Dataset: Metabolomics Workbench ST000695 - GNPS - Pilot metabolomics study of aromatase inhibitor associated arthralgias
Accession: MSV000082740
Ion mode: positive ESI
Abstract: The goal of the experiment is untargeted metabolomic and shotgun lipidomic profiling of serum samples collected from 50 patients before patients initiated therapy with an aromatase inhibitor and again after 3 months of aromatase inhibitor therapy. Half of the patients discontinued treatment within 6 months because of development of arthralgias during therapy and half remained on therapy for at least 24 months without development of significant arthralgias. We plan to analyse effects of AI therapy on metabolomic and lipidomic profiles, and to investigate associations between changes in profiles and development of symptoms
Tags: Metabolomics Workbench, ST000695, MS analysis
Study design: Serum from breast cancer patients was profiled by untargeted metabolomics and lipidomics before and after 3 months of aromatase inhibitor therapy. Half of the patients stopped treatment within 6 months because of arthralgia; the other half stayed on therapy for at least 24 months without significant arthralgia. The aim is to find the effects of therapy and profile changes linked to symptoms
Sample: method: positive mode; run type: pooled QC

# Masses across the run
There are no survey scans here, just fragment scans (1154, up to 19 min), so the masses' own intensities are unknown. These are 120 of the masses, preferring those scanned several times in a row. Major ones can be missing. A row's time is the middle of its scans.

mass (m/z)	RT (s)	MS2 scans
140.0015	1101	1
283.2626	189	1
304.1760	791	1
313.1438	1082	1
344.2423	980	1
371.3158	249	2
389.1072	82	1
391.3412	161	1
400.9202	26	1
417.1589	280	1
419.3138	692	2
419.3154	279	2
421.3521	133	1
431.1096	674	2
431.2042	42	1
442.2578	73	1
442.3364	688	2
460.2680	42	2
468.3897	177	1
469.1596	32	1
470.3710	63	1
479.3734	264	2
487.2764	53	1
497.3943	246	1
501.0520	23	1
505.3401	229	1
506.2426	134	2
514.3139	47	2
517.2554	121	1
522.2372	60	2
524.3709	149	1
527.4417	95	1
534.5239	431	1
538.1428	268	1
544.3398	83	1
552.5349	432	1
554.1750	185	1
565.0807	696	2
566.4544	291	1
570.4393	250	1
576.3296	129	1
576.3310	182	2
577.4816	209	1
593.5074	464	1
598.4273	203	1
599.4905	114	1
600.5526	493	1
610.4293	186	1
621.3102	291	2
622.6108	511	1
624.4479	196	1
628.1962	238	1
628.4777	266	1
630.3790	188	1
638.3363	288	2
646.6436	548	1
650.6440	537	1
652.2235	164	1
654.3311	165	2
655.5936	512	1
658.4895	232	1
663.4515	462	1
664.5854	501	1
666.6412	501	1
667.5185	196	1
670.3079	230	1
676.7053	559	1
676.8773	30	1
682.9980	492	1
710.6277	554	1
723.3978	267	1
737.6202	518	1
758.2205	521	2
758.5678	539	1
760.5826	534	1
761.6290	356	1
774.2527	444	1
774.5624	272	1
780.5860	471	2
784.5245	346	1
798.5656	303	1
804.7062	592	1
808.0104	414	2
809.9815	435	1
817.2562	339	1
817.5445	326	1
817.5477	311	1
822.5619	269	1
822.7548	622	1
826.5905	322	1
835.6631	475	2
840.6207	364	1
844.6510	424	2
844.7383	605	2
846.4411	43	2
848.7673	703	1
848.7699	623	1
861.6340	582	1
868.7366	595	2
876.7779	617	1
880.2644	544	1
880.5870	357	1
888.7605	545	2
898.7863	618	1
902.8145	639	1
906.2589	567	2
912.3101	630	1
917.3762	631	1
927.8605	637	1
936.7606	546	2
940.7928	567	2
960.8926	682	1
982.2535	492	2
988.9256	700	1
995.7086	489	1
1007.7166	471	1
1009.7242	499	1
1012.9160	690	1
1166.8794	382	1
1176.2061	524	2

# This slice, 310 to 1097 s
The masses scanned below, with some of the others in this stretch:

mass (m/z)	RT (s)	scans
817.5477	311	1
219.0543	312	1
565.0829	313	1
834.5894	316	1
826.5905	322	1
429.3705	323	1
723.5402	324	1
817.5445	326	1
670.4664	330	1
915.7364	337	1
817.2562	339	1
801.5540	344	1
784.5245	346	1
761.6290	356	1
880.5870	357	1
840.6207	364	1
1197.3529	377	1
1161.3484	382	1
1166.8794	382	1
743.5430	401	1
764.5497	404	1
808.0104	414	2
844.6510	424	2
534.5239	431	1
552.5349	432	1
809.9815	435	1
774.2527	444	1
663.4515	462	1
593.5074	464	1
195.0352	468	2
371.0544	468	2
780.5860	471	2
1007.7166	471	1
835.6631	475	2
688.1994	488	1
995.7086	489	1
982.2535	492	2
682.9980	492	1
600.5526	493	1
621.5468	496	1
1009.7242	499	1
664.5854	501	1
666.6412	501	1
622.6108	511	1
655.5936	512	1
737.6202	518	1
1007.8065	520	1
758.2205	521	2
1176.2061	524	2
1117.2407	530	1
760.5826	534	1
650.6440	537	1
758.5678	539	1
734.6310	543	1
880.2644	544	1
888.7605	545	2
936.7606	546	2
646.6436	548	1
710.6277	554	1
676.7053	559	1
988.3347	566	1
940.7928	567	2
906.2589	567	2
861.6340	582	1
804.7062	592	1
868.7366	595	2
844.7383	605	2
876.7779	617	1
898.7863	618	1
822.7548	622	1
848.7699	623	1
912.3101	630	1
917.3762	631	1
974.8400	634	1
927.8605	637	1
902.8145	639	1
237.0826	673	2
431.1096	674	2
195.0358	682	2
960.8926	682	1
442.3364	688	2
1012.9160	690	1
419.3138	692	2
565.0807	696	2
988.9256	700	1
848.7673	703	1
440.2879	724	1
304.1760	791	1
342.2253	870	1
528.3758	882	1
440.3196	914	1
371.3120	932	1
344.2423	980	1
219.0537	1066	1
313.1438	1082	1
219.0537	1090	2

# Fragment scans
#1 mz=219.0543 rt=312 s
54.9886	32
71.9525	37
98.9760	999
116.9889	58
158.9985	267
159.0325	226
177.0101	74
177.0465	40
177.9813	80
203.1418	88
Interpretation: Reads as metal adduct ion. Confidence 0.60.

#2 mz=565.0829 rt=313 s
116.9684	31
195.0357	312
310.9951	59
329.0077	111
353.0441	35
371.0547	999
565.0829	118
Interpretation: Tentative formulas, best first: C27H22N2O8PS+ 0.08.

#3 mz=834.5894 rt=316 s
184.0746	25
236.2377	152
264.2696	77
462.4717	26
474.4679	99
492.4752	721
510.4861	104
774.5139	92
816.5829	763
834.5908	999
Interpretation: Neutral losses: H2O to 816.5829, C12H20O10 to 510.4861. Tentatively the lipid Hex2Cer 32:1;O2 (C44H83NO13, [M+H]+). Confidence 0.57.

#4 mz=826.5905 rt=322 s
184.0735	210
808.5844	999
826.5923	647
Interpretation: Neutral losses: H2O to 808.5844. Ion C46H85NO9P+, likely [M+H]+ of C46H84NO9P; structure open. Confidence 0.78. Likely class: Glycerophospholipids. This scan alone may not settle the call.

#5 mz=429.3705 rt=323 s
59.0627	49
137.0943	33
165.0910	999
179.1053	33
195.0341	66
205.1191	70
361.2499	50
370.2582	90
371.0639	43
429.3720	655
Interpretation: Ion formula probably C29H49O2+. This scan alone may not settle the call. Confidence 0.81.

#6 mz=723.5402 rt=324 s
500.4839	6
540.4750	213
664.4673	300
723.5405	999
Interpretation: Neutral losses: C3H9N to 664.4673. Tentatively the lipid SM 34:2;O2 (C39H77N2O6P, [M+Na]+). Confidence 0.56.

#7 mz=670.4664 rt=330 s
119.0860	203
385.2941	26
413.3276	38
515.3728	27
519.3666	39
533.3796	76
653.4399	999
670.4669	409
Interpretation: Neutral losses: NH3 to 653.4399. Ion C40H64NO7+, likely [M+NH4]+ of C40H60O7; structure open. Confidence 0.79.

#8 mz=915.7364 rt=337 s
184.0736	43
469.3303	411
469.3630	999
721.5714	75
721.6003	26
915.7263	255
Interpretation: Ion formula probably C58H100NaO6+. This ion alone may not settle the call.

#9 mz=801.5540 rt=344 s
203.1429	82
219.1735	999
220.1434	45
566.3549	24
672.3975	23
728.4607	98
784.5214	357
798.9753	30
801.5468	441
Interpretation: Tentatively Irganox 3114, CC(C)(C)c1cc(Cn2c(=O)n(Cc3cc(C(C)(C)C)c(O)c(C(C)(C)C)c3)c(=O)n(Cc3cc(C(C)(C)C)c(O)c(C(C)(C)C)c3)c2=O)cc(C(C)(C)C)c1O (C48H69N3O6, [M+NH4]+). Confidence 0.66. Likely class: Benzene and substituted derivatives.
Structure candidates for C48H69N3O6 [M+NH4]+, most likely first:
  Irganox 3114, CC(C)(C)c1cc(Cn2c(=O)n(Cc3cc(C(C)(C)C)c(O)c(C(C)(C)C)c3)c(=O)n(Cc3cc(C(C)(C)C)c(O)c(C(C)(C)C)c3)c2=O)cc(C(C)(C)C)c1O: 0.66
  not listed: 0.34

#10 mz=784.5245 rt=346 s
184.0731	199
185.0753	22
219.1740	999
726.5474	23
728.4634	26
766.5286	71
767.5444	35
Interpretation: Comes out with scan 9, and the two masses fit one molecule, C48H69N3O6, as [M+NH4]+ there and [M+H]+ here. Tentatively Irganox 3114, CC(C)(C)c1cc(Cn2c(=O)n(Cc3cc(C(C)(C)C)c(O)c(C(C)(C)C)c3)c(=O)n(Cc3cc(C(C)(C)C)c(O)c(C(C)(C)C)c3)c2=O)cc(C(C)(C)C)c1O (C48H69N3O6, [M+H]+). Confidence 0.59. Likely class: Benzene and substituted derivatives.
Structure candidates for C48H69N3O6 [M+H]+, most likely first:
  Irganox 3114, CC(C)(C)c1cc(Cn2c(=O)n(Cc3cc(C(C)(C)C)c(O)c(C(C)(C)C)c3)c(=O)n(Cc3cc(C(C)(C)C)c(O)c(C(C)(C)C)c3)c2=O)cc(C(C)(C)C)c1O: 0.59
  CC(C)(C)c1cc(Cn2c(=O)n(Cc3cc(C(C)(C)C)c(O)c(C(C)(C)C)c3)c(=O)n(Cc3ccc(C(C)(C)C)c(O)c3C(C)(C)C)c2=O)cc(C(C)(C)C)c1O: 0.03
  not listed: 0.38

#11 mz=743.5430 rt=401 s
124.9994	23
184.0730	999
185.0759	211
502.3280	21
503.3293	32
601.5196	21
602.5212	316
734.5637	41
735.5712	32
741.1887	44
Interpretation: Ion formula probably C41H77NO8P+. Confidence 0.74. Likely class: Glycerophospholipids. The selected precursor is its M+1 isotope peak.

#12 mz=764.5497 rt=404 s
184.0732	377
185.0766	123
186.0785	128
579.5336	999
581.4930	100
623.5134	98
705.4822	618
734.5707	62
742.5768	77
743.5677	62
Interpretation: Neutral losses: C3H9N to 705.4822. Tentatively the lipid PC O-34:3 (C42H80NO7P, [M+Na]+). This ion alone may not settle the call. Confidence 0.51.

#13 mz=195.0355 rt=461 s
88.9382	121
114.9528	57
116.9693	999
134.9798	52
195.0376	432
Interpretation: Reads as inorganic or metal-containing ion. Confidence 0.80.

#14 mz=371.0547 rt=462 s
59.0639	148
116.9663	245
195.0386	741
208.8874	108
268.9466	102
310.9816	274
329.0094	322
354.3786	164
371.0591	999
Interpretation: Reads as metal adduct ion. This scan alone may not settle the call. Confidence 0.70.

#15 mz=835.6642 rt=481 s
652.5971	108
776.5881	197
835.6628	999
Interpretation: Ion formula C47H93N2NaO6P+; adduct and structure open.

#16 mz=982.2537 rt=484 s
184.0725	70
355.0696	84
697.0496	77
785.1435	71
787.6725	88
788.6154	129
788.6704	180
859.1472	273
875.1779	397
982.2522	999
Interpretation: Reads as siloxane background ion. This scan alone may not settle the call. Confidence 0.93.

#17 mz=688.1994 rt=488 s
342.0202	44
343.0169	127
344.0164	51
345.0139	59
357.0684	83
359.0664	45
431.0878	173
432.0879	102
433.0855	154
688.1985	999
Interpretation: Tentative formulas, best first: C34H35NNaO13+ 0.09; C36H34NO13+ 0.09.

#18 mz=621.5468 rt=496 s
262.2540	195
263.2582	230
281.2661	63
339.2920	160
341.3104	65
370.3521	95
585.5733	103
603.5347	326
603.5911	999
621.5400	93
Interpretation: Ion formula probably C39H73O5+.

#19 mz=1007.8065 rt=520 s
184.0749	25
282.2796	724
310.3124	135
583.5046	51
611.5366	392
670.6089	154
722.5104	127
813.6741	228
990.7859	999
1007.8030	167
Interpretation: Neutral losses: NH3 to 990.7859. Ion formula probably C59H112N2O8P+. Confidence 0.65.
Structure candidates for C59H108NO8P [M+NH4]+, most likely first:
  CCCCCC=CCC=CCC=CCC=CCCCC(=O)OC(COC=CCCCCCCCCCCCCCCCC)COP(=O)(O)OCCNC(=O)CCCCCCCCCCCCCCC: 0.27
  CCC=CCC=CCC=CCC=CCC=CCCCCCCCCCCCCCCCCCCCCCC(=O)OCC(O)COP(=O)(O)OCCNC(=O)CCCCCCCCCCCCCCC: 0.07
  not listed: 0.66

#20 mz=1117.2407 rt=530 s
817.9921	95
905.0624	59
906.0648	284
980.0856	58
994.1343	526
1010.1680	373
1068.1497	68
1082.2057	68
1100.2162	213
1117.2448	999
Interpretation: Neutral losses: NH3 to 1100.2162, H2O + NH3 to 1082.2057.

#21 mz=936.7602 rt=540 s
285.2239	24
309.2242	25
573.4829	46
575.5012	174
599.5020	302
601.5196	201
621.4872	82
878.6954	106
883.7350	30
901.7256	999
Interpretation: Neutral losses: H2O + NH3 to 901.7256. Ion formula probably C59H102NO7+.

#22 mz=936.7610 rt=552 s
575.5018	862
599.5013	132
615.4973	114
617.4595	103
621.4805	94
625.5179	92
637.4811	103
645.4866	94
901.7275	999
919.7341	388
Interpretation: Neutral losses: NH3 to 919.7341, H2O + NH3 to 901.7275. Ion formula probably C59H102NO7+.

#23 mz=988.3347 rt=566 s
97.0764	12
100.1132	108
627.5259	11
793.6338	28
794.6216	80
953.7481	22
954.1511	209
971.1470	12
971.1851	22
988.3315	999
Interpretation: By mass alone: 100.1132 C6H14N+, 97.0764 C5H9N2+.

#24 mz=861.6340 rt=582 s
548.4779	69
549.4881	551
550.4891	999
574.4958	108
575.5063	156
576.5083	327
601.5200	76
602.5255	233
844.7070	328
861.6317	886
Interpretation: Ion formula probably C53H90KO6+.

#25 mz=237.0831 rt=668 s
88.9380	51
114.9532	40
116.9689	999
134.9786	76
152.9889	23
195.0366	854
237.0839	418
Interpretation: Reads as inorganic or metal-containing ion. Confidence 0.93.

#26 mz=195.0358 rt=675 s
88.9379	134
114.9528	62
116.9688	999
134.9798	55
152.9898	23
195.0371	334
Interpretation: Reads as inorganic or metal-containing ion. Confidence 0.80.

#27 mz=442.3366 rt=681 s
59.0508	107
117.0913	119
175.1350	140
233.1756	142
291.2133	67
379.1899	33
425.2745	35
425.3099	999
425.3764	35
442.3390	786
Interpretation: Neutral losses: NH3 to 425.3099. Likely PPG (7), CC(O)COC(C)COC(C)COC(C)COC(C)COC(C)COC(C)CO or a close isomer (C21H44O8, [M+NH4]+). Confidence 0.77. Likely class: Organooxygen compounds.
Structure candidates for C21H44O8 [M+NH4]+, most likely first:
  PPG (7), CC(O)COC(C)COC(C)COC(C)COC(C)COC(C)COC(C)CO: 0.21
  CC(O)COCC(C)OCC(C)OCC(C)OCC(C)OCC(C)OCC(C)O: 0.07
  OCCCOCCCOCCCOCCCOCCCOCCCOCCCO: 0.06
  not listed: 0.66

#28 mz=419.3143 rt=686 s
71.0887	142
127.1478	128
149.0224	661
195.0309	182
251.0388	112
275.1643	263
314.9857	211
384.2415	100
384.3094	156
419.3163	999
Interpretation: Ion formula C26H43O4+; adduct and structure open.

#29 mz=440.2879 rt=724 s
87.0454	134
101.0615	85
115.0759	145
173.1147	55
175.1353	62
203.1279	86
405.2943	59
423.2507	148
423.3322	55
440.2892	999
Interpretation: By mass alone: 87.0454 C4H7O2+.

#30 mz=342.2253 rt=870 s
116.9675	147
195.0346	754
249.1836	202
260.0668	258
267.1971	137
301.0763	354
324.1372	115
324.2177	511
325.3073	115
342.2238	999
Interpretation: Neutral losses: H2O to 324.2177.

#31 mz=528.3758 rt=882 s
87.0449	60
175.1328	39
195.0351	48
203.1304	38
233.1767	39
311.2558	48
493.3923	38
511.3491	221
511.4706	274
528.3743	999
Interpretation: Neutral losses: NH3 to 511.3491. By mass alone: 87.0449 C4H7O2+.

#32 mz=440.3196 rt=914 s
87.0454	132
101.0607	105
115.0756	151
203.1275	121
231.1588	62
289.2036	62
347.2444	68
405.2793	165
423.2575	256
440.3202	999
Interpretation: By mass alone: 101.0607 C5H9O2+, 87.0454 C4H7O2+.

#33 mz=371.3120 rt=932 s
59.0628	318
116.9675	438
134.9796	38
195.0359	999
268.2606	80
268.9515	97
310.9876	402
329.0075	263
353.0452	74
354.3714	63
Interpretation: Ion formula probably C22H43O4+. This spectrum alone may not be enough to confirm it. Some main peaks are unassigned, so the spectrum may be mixed.

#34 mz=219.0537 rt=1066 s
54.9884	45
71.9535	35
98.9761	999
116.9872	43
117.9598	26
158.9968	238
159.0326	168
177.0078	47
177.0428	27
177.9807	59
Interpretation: Reads as metal adduct ion. Confidence 0.60.

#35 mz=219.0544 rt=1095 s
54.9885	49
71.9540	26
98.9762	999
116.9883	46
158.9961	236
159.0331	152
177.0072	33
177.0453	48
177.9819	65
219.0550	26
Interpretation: Reads as metal adduct ion. Confidence 0.60.

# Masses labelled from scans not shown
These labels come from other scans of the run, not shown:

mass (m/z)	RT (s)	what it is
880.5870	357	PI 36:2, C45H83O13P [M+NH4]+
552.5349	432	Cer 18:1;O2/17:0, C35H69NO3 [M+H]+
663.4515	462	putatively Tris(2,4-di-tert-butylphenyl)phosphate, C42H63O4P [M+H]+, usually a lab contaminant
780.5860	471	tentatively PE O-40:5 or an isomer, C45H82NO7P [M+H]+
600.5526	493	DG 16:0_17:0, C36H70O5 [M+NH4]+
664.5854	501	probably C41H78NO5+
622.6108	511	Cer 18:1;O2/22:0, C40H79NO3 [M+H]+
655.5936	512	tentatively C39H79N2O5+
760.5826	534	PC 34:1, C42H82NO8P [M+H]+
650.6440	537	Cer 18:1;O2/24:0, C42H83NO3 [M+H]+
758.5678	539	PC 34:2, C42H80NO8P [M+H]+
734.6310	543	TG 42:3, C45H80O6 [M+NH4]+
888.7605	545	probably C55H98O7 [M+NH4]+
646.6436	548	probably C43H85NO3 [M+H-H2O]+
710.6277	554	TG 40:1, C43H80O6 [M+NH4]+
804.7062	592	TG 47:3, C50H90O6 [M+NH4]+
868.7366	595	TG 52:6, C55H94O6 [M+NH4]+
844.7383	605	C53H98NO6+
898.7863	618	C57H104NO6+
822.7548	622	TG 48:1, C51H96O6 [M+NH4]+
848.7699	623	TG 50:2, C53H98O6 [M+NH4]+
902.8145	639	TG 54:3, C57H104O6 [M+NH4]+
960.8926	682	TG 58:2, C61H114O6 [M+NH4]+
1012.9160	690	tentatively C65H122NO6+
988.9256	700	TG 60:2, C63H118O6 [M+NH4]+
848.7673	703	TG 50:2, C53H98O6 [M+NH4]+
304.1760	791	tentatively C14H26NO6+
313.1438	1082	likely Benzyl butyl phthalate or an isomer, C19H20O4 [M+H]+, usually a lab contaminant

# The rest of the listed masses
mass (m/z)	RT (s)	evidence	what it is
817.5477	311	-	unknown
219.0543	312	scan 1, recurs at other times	probably a metal adduct ion (perhaps background, or a peak's tail)
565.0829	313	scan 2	unknown
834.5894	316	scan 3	tentatively Hex2Cer 32:1;O2, C44H83NO13 [M+H]+
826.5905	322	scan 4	probably C46H84NO9P [M+H]+
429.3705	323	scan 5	tentatively C29H49O2+
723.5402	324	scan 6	tentatively SM 34:2;O2, C39H77N2O6P [M+Na]+
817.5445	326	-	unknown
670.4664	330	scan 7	probably C40H60O7 [M+NH4]+
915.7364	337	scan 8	tentatively C58H100NaO6+
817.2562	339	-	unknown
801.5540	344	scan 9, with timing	probably [M+NH4]+ of the molecule that gives 784.5245 (tentatively Irganox 3114), usually a lab contaminant
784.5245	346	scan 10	tentatively Irganox 3114, C48H69N3O6 [M+H]+, usually a lab contaminant
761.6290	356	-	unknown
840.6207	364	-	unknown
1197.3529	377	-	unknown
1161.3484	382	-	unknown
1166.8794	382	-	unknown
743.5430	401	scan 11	perhaps an isotope peak of C41H77NO8P+
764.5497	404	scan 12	tentatively PC O-34:3, C42H80NO7P [M+Na]+
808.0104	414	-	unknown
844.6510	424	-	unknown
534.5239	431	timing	probably [M+H-H2O]+ of the molecule that gives 552.5349 (Cer 18:1;O2/17:0)
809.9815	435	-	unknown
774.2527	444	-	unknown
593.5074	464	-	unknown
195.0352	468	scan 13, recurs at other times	probably an inorganic or metal-containing ion (perhaps background, or a peak's tail)
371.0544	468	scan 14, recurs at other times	probably a metal adduct ion (perhaps background, or a peak's tail)
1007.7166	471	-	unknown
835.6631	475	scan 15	probably C47H93N2NaO6P+
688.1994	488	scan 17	unknown
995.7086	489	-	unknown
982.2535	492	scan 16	probably a siloxane background ion
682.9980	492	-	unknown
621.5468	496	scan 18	tentatively C39H73O5+
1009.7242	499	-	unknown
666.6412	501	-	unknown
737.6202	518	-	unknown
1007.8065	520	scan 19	tentatively C59H112N2O8P+
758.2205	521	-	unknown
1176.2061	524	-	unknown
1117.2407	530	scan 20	unknown
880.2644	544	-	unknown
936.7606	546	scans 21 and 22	tentatively C59H102NO7+
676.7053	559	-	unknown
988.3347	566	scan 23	unknown
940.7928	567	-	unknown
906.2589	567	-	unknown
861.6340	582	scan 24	tentatively C53H90KO6+
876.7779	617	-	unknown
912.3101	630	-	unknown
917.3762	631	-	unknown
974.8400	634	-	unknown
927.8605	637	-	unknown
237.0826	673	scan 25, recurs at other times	probably an inorganic or metal-containing ion (perhaps background, or a peak's tail)
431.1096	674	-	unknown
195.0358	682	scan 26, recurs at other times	probably an inorganic or metal-containing ion (perhaps background, or a peak's tail)
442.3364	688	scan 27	likely PPG (7) or an isomer, C21H44O8 [M+NH4]+, usually a lab contaminant
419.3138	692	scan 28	probably C26H43O4+
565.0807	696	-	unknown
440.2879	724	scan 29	unknown
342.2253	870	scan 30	unknown
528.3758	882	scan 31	unknown
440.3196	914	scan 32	unknown
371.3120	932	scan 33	tentatively C22H43O4+ (the spectrum may be mixed)
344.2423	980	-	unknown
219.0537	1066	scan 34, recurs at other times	probably a metal adduct ion (perhaps background, or a peak's tail)
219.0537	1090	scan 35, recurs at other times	probably a metal adduct ion (perhaps background, or a peak's tail)

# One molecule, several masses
- At 346 s, 2 masses probably come from one molecule, tentatively Irganox 3114 (C48H69N3O6), usually a lab contaminant: 784.5245 [M+H]+ and 801.5540 [M+NH4]+.
- At 432 s, 2 masses probably come from one molecule, Cer 18:1;O2/17:0 (C35H69NO3): 552.5349 [M+H]+ and 534.5239 [M+H-H2O]+.